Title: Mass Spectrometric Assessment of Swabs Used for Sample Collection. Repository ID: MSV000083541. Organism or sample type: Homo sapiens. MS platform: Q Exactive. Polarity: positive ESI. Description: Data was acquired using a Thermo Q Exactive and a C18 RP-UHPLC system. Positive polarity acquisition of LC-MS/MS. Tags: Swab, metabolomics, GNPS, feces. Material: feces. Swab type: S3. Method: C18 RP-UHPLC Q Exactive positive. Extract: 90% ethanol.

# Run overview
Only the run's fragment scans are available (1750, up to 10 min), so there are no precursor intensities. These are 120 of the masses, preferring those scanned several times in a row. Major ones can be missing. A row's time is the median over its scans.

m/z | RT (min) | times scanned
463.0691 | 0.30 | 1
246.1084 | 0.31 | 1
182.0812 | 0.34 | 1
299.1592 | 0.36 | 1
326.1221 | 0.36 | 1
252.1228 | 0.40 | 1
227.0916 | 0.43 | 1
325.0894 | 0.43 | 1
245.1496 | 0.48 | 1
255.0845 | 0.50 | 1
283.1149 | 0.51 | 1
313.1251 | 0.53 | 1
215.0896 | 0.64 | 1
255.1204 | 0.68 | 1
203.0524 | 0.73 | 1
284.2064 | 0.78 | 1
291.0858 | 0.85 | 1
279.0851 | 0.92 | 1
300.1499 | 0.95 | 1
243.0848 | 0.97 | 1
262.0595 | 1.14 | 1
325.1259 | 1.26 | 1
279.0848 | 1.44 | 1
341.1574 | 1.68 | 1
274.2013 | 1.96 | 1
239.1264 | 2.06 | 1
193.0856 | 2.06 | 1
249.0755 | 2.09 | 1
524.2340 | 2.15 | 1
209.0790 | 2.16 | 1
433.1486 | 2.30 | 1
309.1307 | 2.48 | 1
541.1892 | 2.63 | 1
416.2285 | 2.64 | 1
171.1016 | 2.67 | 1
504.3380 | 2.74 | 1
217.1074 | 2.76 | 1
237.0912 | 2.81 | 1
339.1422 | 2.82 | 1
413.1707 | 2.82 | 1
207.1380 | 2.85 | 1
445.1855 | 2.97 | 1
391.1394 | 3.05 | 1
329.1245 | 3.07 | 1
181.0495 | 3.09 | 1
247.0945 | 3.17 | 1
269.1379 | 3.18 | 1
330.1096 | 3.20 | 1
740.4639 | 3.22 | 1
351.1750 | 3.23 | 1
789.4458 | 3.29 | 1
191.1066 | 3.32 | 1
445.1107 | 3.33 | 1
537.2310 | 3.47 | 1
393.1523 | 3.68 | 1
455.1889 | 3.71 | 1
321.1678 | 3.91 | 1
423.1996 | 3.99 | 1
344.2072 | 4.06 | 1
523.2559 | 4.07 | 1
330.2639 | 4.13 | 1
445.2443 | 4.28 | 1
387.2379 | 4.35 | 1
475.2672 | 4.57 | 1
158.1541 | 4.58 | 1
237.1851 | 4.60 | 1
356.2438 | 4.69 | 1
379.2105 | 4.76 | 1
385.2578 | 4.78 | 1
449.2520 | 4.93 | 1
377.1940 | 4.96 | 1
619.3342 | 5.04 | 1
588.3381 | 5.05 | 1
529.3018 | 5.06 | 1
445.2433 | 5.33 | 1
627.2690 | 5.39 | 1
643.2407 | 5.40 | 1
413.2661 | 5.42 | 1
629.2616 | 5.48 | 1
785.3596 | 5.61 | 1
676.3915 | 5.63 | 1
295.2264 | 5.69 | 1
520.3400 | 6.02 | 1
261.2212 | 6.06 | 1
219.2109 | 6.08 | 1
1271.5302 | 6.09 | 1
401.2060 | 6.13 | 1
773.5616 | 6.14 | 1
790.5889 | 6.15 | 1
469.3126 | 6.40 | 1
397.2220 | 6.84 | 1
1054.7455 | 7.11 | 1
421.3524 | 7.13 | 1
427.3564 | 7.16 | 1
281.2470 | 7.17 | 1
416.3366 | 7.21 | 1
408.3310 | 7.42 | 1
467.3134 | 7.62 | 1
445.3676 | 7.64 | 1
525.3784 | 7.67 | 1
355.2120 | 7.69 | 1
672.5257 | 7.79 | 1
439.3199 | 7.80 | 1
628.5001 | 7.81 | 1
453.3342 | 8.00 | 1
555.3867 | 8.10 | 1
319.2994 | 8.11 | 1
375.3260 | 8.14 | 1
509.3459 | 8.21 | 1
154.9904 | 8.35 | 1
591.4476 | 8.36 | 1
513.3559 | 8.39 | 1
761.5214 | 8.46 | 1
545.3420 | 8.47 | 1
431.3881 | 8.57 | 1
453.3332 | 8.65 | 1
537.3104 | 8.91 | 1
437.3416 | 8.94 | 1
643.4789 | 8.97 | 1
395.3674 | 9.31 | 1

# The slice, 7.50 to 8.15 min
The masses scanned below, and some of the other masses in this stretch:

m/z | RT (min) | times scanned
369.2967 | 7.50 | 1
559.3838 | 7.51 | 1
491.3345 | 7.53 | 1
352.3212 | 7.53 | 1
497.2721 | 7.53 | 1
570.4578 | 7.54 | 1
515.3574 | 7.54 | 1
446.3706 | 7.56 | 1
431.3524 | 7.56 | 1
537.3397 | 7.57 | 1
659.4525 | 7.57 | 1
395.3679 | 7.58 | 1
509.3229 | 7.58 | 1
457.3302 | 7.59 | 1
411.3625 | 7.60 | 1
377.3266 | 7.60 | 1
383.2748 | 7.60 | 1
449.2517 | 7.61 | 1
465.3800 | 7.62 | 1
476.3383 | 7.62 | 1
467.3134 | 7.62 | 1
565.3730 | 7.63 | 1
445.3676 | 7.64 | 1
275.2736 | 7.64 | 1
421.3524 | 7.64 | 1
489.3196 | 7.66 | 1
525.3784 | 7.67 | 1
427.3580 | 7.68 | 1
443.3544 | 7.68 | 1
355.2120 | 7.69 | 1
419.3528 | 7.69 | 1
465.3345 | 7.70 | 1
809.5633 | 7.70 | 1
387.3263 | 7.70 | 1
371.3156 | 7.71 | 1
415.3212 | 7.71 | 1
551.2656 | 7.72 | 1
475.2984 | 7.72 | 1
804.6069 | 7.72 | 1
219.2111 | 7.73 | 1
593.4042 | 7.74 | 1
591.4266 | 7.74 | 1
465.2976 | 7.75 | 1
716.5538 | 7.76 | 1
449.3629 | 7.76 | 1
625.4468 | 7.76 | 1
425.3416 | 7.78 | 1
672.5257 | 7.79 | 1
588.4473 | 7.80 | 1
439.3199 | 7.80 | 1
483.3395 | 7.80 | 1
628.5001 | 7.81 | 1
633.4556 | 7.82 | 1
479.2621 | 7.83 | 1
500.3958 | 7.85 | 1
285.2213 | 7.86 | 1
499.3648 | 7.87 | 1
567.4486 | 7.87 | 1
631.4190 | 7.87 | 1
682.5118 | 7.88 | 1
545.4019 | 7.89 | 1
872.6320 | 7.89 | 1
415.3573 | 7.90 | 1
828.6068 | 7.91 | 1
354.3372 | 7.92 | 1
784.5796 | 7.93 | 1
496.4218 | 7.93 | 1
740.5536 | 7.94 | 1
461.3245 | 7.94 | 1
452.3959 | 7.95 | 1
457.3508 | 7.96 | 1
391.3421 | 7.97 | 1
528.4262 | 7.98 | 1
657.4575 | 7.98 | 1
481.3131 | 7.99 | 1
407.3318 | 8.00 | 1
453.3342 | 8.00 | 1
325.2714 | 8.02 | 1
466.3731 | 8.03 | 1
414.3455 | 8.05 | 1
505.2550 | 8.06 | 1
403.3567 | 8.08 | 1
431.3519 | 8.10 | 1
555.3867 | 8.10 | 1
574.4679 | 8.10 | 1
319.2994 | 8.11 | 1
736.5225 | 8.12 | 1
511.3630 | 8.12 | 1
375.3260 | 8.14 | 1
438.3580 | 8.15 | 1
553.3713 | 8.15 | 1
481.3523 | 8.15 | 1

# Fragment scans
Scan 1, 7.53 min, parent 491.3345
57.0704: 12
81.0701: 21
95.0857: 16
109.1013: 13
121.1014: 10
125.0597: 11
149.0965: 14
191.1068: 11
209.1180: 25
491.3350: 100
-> Tentative composition C29H47O6+. This scan alone may not settle the call.
Fragment ions:
- m/z 57.0704 C4H9+
- m/z 81.0701 C6H9+
- m/z 95.0857 C7H11+
- m/z 109.1013 C8H13+
- m/z 125.0597 C7H9O2+
- m/z 149.0965 C10H13O+
- m/z 191.1068 C12H15O2+
- m/z 209.1180 C12H17O3+
- m/z 491.3350 precursor

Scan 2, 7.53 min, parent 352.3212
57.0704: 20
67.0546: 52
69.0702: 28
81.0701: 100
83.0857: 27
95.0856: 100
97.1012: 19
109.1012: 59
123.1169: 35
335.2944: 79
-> Tentatively the lipid FA 22:3 (C22H38O2, [M+NH4]+).
Fragment ions:
- m/z 57.0704 C4H9+
- m/z 67.0546 C5H7+
- m/z 69.0702 C5H9+
- m/z 81.0701 C6H9+
- m/z 83.0857 C6H11+
- m/z 95.0856 C7H11+
- m/z 97.1012 C7H13+
- m/z 109.1012 C8H13+
- m/z 123.1169 C9H15+
- m/z 335.2944 C22H39O2+ (loss of NH3)

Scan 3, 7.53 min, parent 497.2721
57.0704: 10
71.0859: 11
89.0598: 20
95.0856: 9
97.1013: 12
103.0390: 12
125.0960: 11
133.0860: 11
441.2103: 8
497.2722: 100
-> C24H42NaO9+; most likely C24H42O9 as [M+Na]+. No structure assigned. This scan alone may not settle the call.
Fragment ions:
- m/z 57.0704 C4H9+
- m/z 71.0859 C5H11+
- m/z 89.0598 C4H9O2+
- m/z 95.0856 C7H11+
- m/z 97.1013 C7H13+
- m/z 103.0390 C4H7O3+
- m/z 133.0860 C6H13O3+
- m/z 441.2103 C20H34NaO9+ (loss of C4H8)
- m/z 497.2722 precursor

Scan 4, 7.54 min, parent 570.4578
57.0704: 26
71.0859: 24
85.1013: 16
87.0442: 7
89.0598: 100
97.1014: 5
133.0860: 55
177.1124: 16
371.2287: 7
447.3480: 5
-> Tentatively CCCCCCCCCCCCCOCCOCCOCCOCCOCCOCCOCCOCCO or a related isomer (C29H60O9, [M+NH4]+). Class: Organooxygen compounds.
Fragment ions:
- m/z 57.0704 C4H9+
- m/z 71.0859 C5H11+
- m/z 85.1013 C6H13+
- m/z 87.0442 C4H7O2+
- m/z 89.0598 C4H9O2+
- m/z 97.1014 C7H13+
- m/z 133.0860 C6H13O3+
- m/z 177.1124 C8H17O4+
- m/z 371.2287 C16H35O9+
Chance of each structure for C29H60O9 [M+NH4]+:
- CCCCCCCCCCCCCOCCOCCOCCOCCOCCOCCOCCOCCO 0.41
- CC(C)CCCCCCCCCCOCCOCCOCCOCCOCCOCCOCCOCCO 0.10
- none of these 0.49

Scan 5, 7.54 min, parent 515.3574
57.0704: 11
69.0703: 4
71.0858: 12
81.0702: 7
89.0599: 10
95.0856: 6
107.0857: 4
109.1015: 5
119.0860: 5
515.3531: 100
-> Formula candidates: C28H51O8+ 0.79. The first would be C28H50O8 as [M+H]+. Under C28H51O8+: peaks explained: 119.0860 C9H11+, 109.1015 C8H13+, 107.0857 C8H11+, 95.0856 C7H11+, 81.0702 C6H9+, 71.0858 C5H11+, 69.0703 C5H9+, 57.0704 C4H9+. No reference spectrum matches.

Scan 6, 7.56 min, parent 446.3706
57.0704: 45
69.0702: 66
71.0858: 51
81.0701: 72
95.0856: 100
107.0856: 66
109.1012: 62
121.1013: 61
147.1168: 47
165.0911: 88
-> Tentative composition C29H49O3+. The selected precursor is its M+1 isotope peak.

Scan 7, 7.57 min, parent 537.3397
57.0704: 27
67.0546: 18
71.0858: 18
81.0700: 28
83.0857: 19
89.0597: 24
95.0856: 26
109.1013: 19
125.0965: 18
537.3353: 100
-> Low-mass fragments fit 109.1013 C8H13+, 95.0856 C7H11+, 89.0597 C4H9O2+, 83.0857 C6H11+, 81.0700 C6H9+, 71.0858 C5H11+, 67.0546 C5H7+, 57.0704 C4H9+. Formula candidates: C28H50NaO8+ 0.30. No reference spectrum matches.

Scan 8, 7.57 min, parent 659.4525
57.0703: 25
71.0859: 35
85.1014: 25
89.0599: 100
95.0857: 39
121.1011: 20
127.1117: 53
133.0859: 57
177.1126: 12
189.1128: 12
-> Tentative composition C39H63O8+. The call may need more than this one scan.
Fragment ions:
- m/z 57.0703 C4H9+
- m/z 71.0859 C5H11+
- m/z 85.1014 C6H13+
- m/z 95.0857 C7H11+
- m/z 127.1117 C8H15O+
- m/z 189.1128 C9H17O4+
Chance of each structure for C39H62O8 [M+H]+:
- C=CC=CCCC1OC2CCC3(C)OC4C(O)CC5(C)OC(CCC=C(C)C(C)=CCO)C(C)CC5OC4CC3OC2CCC1(C)O 0.26
- none of these 0.74

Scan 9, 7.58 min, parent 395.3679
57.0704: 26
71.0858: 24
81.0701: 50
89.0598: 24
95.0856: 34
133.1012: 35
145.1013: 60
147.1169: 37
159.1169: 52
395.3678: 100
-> C29H47+; most likely C29H50O2 as [M+H-2H2O]+. No structure assigned.
Fragment ions:
- m/z 57.0704 C4H9+
- m/z 71.0858 C5H11+
- m/z 81.0701 C6H9+
- m/z 95.0856 C7H11+
- m/z 133.1012 C10H13+
- m/z 145.1013 C11H13+
- m/z 147.1169 C11H15+
- m/z 159.1169 C12H15+
- m/z 395.3678 precursor

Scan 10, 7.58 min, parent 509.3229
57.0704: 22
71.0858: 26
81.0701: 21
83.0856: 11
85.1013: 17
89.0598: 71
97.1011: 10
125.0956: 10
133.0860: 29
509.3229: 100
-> C30H46NaO5+; most likely C30H46O5 as [M+Na]+. No structure assigned. This ion alone may not settle the call.
Fragment ions:
- m/z 57.0704 C4H9+
- m/z 71.0858 C5H11+
- m/z 81.0701 C6H9+
- m/z 83.0856 C6H11+
- m/z 85.1013 C6H13+
- m/z 97.1011 C7H13+
- m/z 509.3229 precursor

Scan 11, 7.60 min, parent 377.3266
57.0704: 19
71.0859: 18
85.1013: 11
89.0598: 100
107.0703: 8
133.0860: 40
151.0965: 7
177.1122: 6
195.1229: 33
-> Tentatively 2-[2-[2-(2-tridecoxyethoxy)ethoxy]ethoxy]ethanol, CCCCCCCCCCCCCOCCOCCOCCOCCO or a related isomer (C21H44O5, [M+H]+). Class: Organooxygen compounds.
Fragment ions:
- m/z 57.0704 C4H9+
- m/z 71.0859 C5H11+
- m/z 85.1013 C6H13+
- m/z 107.0703 C4H11O3+
- m/z 151.0965 C6H15O4+
- m/z 195.1229 C8H19O5+

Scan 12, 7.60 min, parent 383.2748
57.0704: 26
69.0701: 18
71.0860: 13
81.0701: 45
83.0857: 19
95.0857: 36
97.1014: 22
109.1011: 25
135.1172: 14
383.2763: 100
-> C20H40NaO5+; most likely C20H40O5 as [M+Na]+. No structure assigned. This ion alone may not settle the call.
Fragment ions:
- m/z 57.0704 C4H9+
- m/z 69.0701 C5H9+
- m/z 71.0860 C5H11+
- m/z 81.0701 C6H9+
- m/z 83.0857 C6H11+
- m/z 95.0857 C7H11+
- m/z 97.1014 C7H13+
- m/z 109.1011 C8H13+
- m/z 135.1172 C10H15+
- m/z 383.2763 precursor

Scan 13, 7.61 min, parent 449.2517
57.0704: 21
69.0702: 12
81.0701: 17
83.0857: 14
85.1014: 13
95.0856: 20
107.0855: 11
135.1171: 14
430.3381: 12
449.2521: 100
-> Low-mass fragments fit 135.1171 C10H15+, 107.0855 C8H11+, 95.0856 C7H11+, 85.1014 C6H13+, 83.0857 C6H11+, 81.0701 C6H9+, 69.0702 C5H9+, 57.0704 C4H9+. Formula candidates: C25H37O7+ 0.19. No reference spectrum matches.

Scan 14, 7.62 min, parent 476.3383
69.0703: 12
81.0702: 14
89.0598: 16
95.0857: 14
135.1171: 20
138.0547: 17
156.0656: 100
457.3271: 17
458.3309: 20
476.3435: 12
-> Tentative composition C28H46NO5+. The call may need more than this one scan.
Fragment ions:
- m/z 69.0703 C5H9+
- m/z 81.0702 C6H9+
- m/z 95.0857 C7H11+
- m/z 135.1171 C10H15+
- m/z 156.0656 C7H10NO3+

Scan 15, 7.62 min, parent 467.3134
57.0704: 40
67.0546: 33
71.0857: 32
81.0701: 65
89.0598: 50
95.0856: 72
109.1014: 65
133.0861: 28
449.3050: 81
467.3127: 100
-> Tentative composition C28H44NaO4+.
Fragment ions:
- m/z 57.0704 C4H9+
- m/z 67.0546 C5H7+
- m/z 71.0857 C5H11+
- m/z 81.0701 C6H9+
- m/z 95.0856 C7H11+
- m/z 109.1014 C8H13+
- m/z 467.3127 precursor

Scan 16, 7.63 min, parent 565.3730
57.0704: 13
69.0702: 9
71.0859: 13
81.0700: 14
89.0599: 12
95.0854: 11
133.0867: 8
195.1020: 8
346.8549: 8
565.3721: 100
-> Tentative composition C32H53O8+.
Fragment ions:
- m/z 57.0704 C4H9+
- m/z 69.0702 C5H9+
- m/z 71.0859 C5H11+
- m/z 81.0700 C6H9+
- m/z 95.0854 C7H11+
- m/z 195.1020 C11H15O3+
- m/z 565.3721 precursor

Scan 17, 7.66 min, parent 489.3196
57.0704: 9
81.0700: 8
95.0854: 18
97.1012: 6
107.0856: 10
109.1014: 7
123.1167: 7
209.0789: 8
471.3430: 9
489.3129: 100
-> Low-mass fragments fit 123.1167 C9H15+, 109.1014 C8H13+, 107.0856 C8H11+, 97.1012 C7H13+, 95.0854 C7H11+, 81.0700 C6H9+, 57.0704 C4H9+. No confident formula. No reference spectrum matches.

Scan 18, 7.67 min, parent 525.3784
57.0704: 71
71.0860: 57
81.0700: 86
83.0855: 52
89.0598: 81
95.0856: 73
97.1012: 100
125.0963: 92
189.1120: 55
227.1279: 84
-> Tentative composition C30H53O7+.
Fragment ions:
- m/z 57.0704 C4H9+
- m/z 71.0860 C5H11+
- m/z 81.0700 C6H9+
- m/z 83.0855 C6H11+
- m/z 95.0856 C7H11+
- m/z 97.1012 C7H13+
- m/z 189.1120 C9H17O4+
- m/z 227.1279 C12H19O4+

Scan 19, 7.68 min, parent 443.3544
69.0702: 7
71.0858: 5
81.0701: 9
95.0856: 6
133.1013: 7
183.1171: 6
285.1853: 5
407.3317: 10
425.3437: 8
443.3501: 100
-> Mass differences fit H2O to 425.3437. Low-mass fragments fit 133.1013 C10H13+, 95.0856 C7H11+, 81.0701 C6H9+, 71.0858 C5H11+, 69.0702 C5H9+. No confident formula. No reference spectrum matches.

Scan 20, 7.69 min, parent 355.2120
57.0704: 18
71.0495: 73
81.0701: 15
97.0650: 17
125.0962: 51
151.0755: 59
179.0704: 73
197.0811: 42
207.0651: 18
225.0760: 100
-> C19H31O6+; most likely C19H30O6 as [M+H]+. No structure assigned.
Fragment ions:
- m/z 57.0704 C4H9+
- m/z 71.0495 C4H7O+
- m/z 81.0701 C6H9+
- m/z 97.0650 C6H9O+
- m/z 151.0755 C9H11O2+
- m/z 179.0704 C10H11O3+
- m/z 197.0811 C10H13O4+
- m/z 225.0760 C11H13O5+

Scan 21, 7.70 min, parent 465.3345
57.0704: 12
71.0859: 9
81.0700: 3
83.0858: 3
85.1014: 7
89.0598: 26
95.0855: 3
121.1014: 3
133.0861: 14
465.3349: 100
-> Tentative composition C29H46NaO3+. This scan alone may not settle the call.
Fragment ions:
- m/z 57.0704 C4H9+
- m/z 71.0859 C5H11+
- m/z 81.0700 C6H9+
- m/z 83.0858 C6H11+
- m/z 85.1014 C6H13+
- m/z 95.0855 C7H11+
- m/z 465.3349 precursor

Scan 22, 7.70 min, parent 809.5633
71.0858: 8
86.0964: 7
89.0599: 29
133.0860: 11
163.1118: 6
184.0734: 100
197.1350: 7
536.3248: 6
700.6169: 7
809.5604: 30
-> Low-mass fragments fit 163.1118 C11H15O+, 133.0860 C6H13O3+, 89.0599 C4H9O2+, 86.0964 C5H12N+, 71.0858 C5H11+. No confident formula. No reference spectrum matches.

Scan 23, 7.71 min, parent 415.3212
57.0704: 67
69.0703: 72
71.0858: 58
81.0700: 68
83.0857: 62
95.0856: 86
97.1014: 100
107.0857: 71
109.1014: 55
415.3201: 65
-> C27H43O3+; most likely C27H42O3 as [M+H]+. No structure assigned.
Fragment ions:
- m/z 57.0704 C4H9+
- m/z 69.0703 C5H9+
- m/z 71.0858 C5H11+
- m/z 81.0700 C6H9+
- m/z 83.0857 C6H11+
- m/z 95.0856 C7H11+
- m/z 97.1014 C7H13+
- m/z 107.0857 C8H11+
- m/z 109.1014 C8H13+
- m/z 415.3201 precursor

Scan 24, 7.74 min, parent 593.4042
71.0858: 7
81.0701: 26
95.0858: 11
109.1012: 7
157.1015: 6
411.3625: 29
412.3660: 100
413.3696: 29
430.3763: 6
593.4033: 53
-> Tentative composition C32H58NaO8+. This ion alone may not settle the call.

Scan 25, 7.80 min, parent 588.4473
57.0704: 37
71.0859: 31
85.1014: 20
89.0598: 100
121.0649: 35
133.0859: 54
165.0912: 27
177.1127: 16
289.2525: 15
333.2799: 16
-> Tentatively CCCCCCCCCCCCc1ccc(OCCOCCOCCOCCOCCOCCOCCO)cc1 or a related isomer (C32H58O8, [M+NH4]+).
Fragment ions:
- m/z 57.0704 C4H9+
- m/z 71.0859 C5H11+
- m/z 85.1014 C6H13+
- m/z 121.0649 C8H9O+
- m/z 165.0912 C10H13O2+
- m/z 289.2525 C20H33O+
Chance of each structure for C32H58O8 [M+NH4]+:
- CCCCCCCCCCCCc1ccc(OCCOCCOCCOCCOCCOCCOCCO)cc1 0.09
- CCCCCCCCCCC(C)c1ccc(OCCOCCOCCOCCOCCOCCOCCO)cc1 (in silico) 0.03
- none of these 0.88

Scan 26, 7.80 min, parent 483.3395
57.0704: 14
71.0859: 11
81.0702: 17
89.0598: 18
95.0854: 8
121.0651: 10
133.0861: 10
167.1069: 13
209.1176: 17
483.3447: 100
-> Low-mass fragments fit 133.0861 C6H13O3+, 121.0651 C8H9O+, 95.0854 C7H11+, 89.0598 C4H9O2+, 81.0702 C6H9+, 71.0859 C5H11+, 57.0704 C4H9+. No confident formula. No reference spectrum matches.

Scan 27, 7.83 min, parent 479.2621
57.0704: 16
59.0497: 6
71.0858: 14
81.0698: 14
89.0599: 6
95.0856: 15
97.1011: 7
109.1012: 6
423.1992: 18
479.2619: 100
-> Mass differences fit C4H8 to 423.1992. Low-mass fragments fit 109.1012 C8H13+, 97.1011 C7H13+, 95.0856 C7H11+, 89.0599 C4H9O2+, 81.0698 C6H9+, 71.0858 C5H11+, 59.0497 C3H7O+, 57.0704 C4H9+. No confident formula. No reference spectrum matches.

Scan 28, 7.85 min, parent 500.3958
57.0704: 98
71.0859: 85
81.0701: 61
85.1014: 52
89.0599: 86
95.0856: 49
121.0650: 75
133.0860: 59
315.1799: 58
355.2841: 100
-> C28H54NO6+; most likely C28H50O6 as [M+NH4]+. No structure assigned. This scan alone may not settle the call.
Fragment ions:
- m/z 57.0704 C4H9+
- m/z 71.0859 C5H11+
- m/z 81.0701 C6H9+
- m/z 85.1014 C6H13+
- m/z 95.0856 C7H11+
- m/z 121.0650 C8H9O+
- m/z 315.1799 C16H27O6+
- m/z 355.2841 C21H39O4+
Chance of each structure for C28H50O6 [M+NH4]+:
- CCCCCCCCCCCCc1ccc(OCCOCCOCCOCCOCCO)cc1 0.12
- CCCCCCCCCC(C)(C)c1ccc(OCCOCCOCCOCCOCCO)cc1 (in silico) 0.04
- none of these 0.84

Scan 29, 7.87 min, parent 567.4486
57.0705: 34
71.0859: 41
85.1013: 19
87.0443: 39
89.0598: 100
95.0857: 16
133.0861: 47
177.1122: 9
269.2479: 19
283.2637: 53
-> Low-mass fragments fit 133.0861 C6H13O3+, 95.0857 C7H11+, 89.0598 C4H9O2+, 87.0443 C4H7O2+, 85.1013 C6H13+, 71.0859 C5H11+, 57.0705 C4H9+. No confident formula. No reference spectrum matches.

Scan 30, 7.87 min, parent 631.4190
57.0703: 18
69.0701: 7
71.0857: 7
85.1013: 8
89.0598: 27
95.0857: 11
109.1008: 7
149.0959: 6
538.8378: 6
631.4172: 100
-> Low-mass fragments fit 149.0959 C10H13O+, 109.1008 C8H13+, 95.0857 C7H11+, 89.0598 C4H9O2+, 85.1013 C6H13+, 71.0857 C5H11+, 69.0701 C5H9+, 57.0703 C4H9+. Formula candidates: C37H59O8+ 0.21. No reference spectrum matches.

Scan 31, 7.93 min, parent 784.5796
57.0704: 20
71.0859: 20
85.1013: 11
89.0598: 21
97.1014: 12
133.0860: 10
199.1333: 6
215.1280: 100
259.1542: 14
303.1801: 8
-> Tentative composition C40H82NO13+.
Fragment ions:
- m/z 57.0704 C4H9+
- m/z 71.0859 C5H11+
- m/z 85.1013 C6H13+
- m/z 89.0598 C4H9O2+
- m/z 97.1014 C7H13+
- m/z 133.0860 C6H13O3+
- m/z 199.1333 C11H19O3+
- m/z 215.1280 C11H19O4+
- m/z 259.1542 C13H23O5+
- m/z 303.1801 C15H27O6+

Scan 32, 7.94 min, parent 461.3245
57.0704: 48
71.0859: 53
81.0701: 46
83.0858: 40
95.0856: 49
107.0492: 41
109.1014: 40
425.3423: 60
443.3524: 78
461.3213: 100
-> Low-mass fragments fit 109.1014 C8H13+, 107.0492 C7H7O+, 95.0856 C7H11+, 83.0858 C6H11+, 81.0701 C6H9+, 71.0859 C5H11+, 57.0704 C4H9+. No confident formula. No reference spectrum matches.

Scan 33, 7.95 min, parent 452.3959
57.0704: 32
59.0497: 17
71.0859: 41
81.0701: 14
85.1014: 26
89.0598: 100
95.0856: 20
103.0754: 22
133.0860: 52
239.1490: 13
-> Tentatively CCCCCCCCCCCCCCOCCOCCOCCOCCOCCO or a related isomer (C24H50O6, [M+NH4]+). Class: Organooxygen compounds.
Fragment ions:
- m/z 57.0704 C4H9+
- m/z 59.0497 C3H7O+
- m/z 71.0859 C5H11+
- m/z 81.0701 C6H9+
- m/z 85.1014 C6H13+
- m/z 95.0856 C7H11+
- m/z 103.0754 C5H11O2+
- m/z 239.1490 C10H23O6+

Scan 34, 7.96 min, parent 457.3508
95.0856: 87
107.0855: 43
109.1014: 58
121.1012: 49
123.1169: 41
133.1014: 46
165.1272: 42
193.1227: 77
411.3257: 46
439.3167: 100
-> Appears at about the same time as scan 33, and together they fit one molecule, C24H50O6, as [M+NH4]+ there and [M+Na]+ here. That would make the ion C24H50NaO6+.
Fragment ions:
- m/z 95.0856 C7H11+
- m/z 107.0855 C8H11+
- m/z 109.1014 C8H13+
- m/z 123.1169 C9H15+
- m/z 133.1014 C10H13+
- m/z 165.1272 C11H17O+
- m/z 193.1227 C12H17O2+

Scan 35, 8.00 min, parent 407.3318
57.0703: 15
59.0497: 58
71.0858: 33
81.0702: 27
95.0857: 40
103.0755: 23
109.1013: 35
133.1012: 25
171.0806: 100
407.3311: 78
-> Low-mass fragments fit 133.1012 C10H13+, 109.1013 C8H13+, 103.0755 C5H11O2+, 95.0857 C7H11+, 81.0702 C6H9+, 71.0858 C5H11+, 59.0497 C3H7O+, 57.0703 C4H9+. Formula candidates: C29H43O+ 0.41. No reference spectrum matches.

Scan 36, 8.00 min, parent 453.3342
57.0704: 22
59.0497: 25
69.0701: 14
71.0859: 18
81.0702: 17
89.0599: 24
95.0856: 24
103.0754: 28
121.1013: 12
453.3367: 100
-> Tentative composition C30H45O3+. This scan alone may not settle the call.
Fragment ions:
- m/z 57.0704 C4H9+
- m/z 59.0497 C3H7O+
- m/z 69.0701 C5H9+
- m/z 71.0859 C5H11+
- m/z 81.0702 C6H9+
- m/z 95.0856 C7H11+
- m/z 103.0754 C5H11O2+
- m/z 453.3367 precursor

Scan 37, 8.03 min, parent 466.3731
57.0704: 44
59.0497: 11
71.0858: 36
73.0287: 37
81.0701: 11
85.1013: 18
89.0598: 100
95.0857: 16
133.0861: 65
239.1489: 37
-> C24H52NO7+; most likely C24H48O7 as [M+NH4]+. No structure assigned. Class: Carboxylic acids and derivatives.
Fragment ions:
- m/z 57.0704 C4H9+
- m/z 59.0497 C3H7O+
- m/z 71.0858 C5H11+
- m/z 73.0287 C3H5O2+
- m/z 81.0701 C6H9+
- m/z 85.1013 C6H13+
- m/z 95.0857 C7H11+
- m/z 239.1489 C10H23O6+
Chance of each structure for C24H48O7 [M+NH4]+:
- CCCCCCCCCCCCCC(=O)OCCOCCOCCOCCOCCO 0.07
- CCCCCCCCCCCCCOCCOCCOCCOCCOCCOC=O (in silico) 0.07
- CCCCCCCCCCCCOCCOCCOCCOCCOCCOC(C)=O 0.04
- none of these 0.82

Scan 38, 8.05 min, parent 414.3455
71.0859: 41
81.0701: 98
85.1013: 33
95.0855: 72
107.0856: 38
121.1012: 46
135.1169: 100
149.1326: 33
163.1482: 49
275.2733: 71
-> Low-mass fragments fit 163.1482 C12H19+, 149.1326 C11H17+, 135.1169 C10H15+, 107.0856 C8H11+, 95.0855 C7H11+, 85.1013 C6H13+, 81.0701 C6H9+, 71.0859 C5H11+. No confident formula. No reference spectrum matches.

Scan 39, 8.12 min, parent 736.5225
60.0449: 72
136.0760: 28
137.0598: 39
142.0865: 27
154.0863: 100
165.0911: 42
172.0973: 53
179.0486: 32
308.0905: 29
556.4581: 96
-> Tentative composition C38H74NO12+.
Fragment ions:
- m/z 60.0449 C2H6NO+
- m/z 136.0760 C8H10NO+
- m/z 137.0598 C8H9O2+
- m/z 142.0865 C7H12NO2+
- m/z 154.0863 C8H12NO2+
- m/z 165.0911 C10H13O2+
- m/z 172.0973 C8H14NO3+
- m/z 179.0486 C13H7O+
- m/z 308.0905 C15H16O7+•
- m/z 556.4581 C32H62NO6+

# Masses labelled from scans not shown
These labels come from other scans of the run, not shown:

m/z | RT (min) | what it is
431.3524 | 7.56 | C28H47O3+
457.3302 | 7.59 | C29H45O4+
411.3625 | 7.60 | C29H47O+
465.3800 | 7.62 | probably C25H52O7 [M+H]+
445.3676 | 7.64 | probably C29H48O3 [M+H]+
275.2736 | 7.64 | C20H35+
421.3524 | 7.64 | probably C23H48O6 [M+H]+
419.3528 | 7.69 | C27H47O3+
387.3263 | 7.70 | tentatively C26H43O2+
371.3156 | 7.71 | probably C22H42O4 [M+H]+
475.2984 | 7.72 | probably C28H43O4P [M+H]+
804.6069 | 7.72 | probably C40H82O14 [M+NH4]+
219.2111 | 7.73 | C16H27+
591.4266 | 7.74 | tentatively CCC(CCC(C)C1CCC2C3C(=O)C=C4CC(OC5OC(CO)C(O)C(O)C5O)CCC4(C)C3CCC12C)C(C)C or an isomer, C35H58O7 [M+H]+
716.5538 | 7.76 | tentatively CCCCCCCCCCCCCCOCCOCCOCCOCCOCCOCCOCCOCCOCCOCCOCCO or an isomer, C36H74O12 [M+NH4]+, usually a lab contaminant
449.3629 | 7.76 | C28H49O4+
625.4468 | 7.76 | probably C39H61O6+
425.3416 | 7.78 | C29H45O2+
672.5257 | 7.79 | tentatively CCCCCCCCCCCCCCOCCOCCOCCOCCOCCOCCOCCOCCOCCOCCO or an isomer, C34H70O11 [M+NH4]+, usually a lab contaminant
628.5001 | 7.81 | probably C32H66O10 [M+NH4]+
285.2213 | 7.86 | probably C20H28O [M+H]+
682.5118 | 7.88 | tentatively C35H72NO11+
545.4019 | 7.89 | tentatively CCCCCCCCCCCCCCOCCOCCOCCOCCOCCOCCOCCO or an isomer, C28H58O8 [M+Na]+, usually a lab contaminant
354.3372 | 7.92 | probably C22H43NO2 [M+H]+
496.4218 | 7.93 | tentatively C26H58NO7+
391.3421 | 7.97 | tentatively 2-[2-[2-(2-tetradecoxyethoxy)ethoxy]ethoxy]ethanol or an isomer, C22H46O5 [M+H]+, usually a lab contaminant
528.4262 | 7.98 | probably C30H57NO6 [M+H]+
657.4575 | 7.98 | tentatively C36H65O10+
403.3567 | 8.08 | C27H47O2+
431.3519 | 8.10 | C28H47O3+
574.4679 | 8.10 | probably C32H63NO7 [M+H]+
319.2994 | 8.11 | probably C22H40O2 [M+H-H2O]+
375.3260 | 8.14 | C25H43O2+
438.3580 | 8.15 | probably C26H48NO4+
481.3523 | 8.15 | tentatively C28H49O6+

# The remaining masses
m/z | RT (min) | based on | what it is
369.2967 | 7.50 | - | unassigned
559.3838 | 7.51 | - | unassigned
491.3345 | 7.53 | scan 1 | tentatively C29H47O6+
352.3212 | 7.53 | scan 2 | tentatively FA 22:3, C22H38O2 [M+NH4]+
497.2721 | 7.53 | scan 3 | probably C24H42O9 [M+Na]+
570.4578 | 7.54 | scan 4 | tentatively CCCCCCCCCCCCCOCCOCCOCCOCCOCCOCCOCCOCCO or an isomer, C29H60O9 [M+NH4]+, usually a lab contaminant
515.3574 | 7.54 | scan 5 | unassigned
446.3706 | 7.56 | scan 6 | perhaps an isotope peak of C29H49O3+
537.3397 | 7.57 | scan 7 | unassigned
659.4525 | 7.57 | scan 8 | tentatively C39H63O8+
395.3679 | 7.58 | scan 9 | probably C29H50O2 [M+H-2H2O]+
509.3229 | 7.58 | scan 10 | probably C30H46O5 [M+Na]+
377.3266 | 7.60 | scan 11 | tentatively 2-[2-[2-(2-tridecoxyethoxy)ethoxy]ethoxy]ethanol or an isomer, C21H44O5 [M+H]+, usually a lab contaminant
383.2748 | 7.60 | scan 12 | probably C20H40O5 [M+Na]+
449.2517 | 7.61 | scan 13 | unassigned
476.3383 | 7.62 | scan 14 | tentatively C28H46NO5+
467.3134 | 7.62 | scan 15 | tentatively C28H44NaO4+
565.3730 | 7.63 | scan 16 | tentatively C32H53O8+
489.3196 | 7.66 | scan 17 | unassigned
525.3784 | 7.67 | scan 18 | tentatively C30H53O7+
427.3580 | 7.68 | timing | probably [M+H-H2O]+ of the molecule that gives 445.3676 (C29H48O3)
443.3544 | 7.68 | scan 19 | unassigned
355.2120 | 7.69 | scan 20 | probably C19H30O6 [M+H]+
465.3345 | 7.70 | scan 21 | tentatively C29H46NaO3+
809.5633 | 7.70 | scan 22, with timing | probably [M+Na]+ of the molecule that gives 804.6069 (C40H82O14)
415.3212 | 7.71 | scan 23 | probably C27H42O3 [M+H]+
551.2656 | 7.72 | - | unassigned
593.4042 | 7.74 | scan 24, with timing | probably [M+Na]+ of the molecule that gives 588.4473 (tentatively CCCCCCCCCCCCc1ccc(OCCOCCOCCOCCOCCOCCOCCO)cc1 or an isomer), usually a lab contaminant
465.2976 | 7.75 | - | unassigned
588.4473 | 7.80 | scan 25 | tentatively CCCCCCCCCCCCc1ccc(OCCOCCOCCOCCOCCOCCOCCO)cc1 or an isomer, C32H58O8 [M+NH4]+, usually a lab contaminant
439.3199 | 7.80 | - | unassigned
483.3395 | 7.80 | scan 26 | unassigned
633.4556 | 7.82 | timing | probably [M+Na]+ of the molecule that gives 628.5001 (C32H66O10)
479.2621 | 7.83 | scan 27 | unassigned
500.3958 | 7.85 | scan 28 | probably C28H50O6 [M+NH4]+
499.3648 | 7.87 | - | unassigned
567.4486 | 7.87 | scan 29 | unassigned
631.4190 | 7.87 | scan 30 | unassigned
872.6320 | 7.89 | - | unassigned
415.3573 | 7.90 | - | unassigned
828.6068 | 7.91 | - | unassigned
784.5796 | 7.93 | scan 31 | tentatively C40H82NO13+
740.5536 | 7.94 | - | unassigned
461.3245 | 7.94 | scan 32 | unassigned
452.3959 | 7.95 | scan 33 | tentatively CCCCCCCCCCCCCCOCCOCCOCCOCCOCCO or an isomer, C24H50O6 [M+NH4]+, usually a lab contaminant
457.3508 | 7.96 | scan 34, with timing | probably [M+Na]+ of the molecule that gives 452.3959 (tentatively CCCCCCCCCCCCCCOCCOCCOCCOCCOCCO or an isomer), usually a lab contaminant
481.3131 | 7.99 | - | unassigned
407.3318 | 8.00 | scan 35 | unassigned
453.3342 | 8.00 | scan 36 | tentatively C30H45O3+
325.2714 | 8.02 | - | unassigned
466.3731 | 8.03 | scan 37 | probably C24H48O7 [M+NH4]+
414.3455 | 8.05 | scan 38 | unassigned
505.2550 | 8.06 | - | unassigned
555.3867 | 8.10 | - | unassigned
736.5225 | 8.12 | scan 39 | tentatively C38H74NO12+
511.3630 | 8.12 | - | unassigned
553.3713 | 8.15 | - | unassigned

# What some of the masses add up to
- At 7.64 min, 2 masses probably come from one molecule, C29H48O3: 445.3676 [M+H]+ and 427.3580 [M+H-H2O]+.
- At 7.72 min, 2 masses probably come from one molecule, C40H82O14: 804.6069 [M+NH4]+ and 809.5633 [M+Na]+.
- At 7.80 min, 2 masses probably come from one molecule, tentatively CCCCCCCCCCCCc1ccc(OCCOCCOCCOCCOCCOCCOCCO)cc1 or an isomer (C32H58O8), usually a lab contaminant: 588.4473 [M+NH4]+ and 593.4042 [M+Na]+.
- At 7.81 min, 2 masses probably come from one molecule, C32H66O10: 628.5001 [M+NH4]+ and 633.4556 [M+Na]+.
- At 7.95 min, 2 masses probably come from one molecule, tentatively CCCCCCCCCCCCCCOCCOCCOCCOCCOCCO or an isomer (C24H50O6), usually a lab contaminant: 452.3959 [M+NH4]+ and 457.3508 [M+Na]+.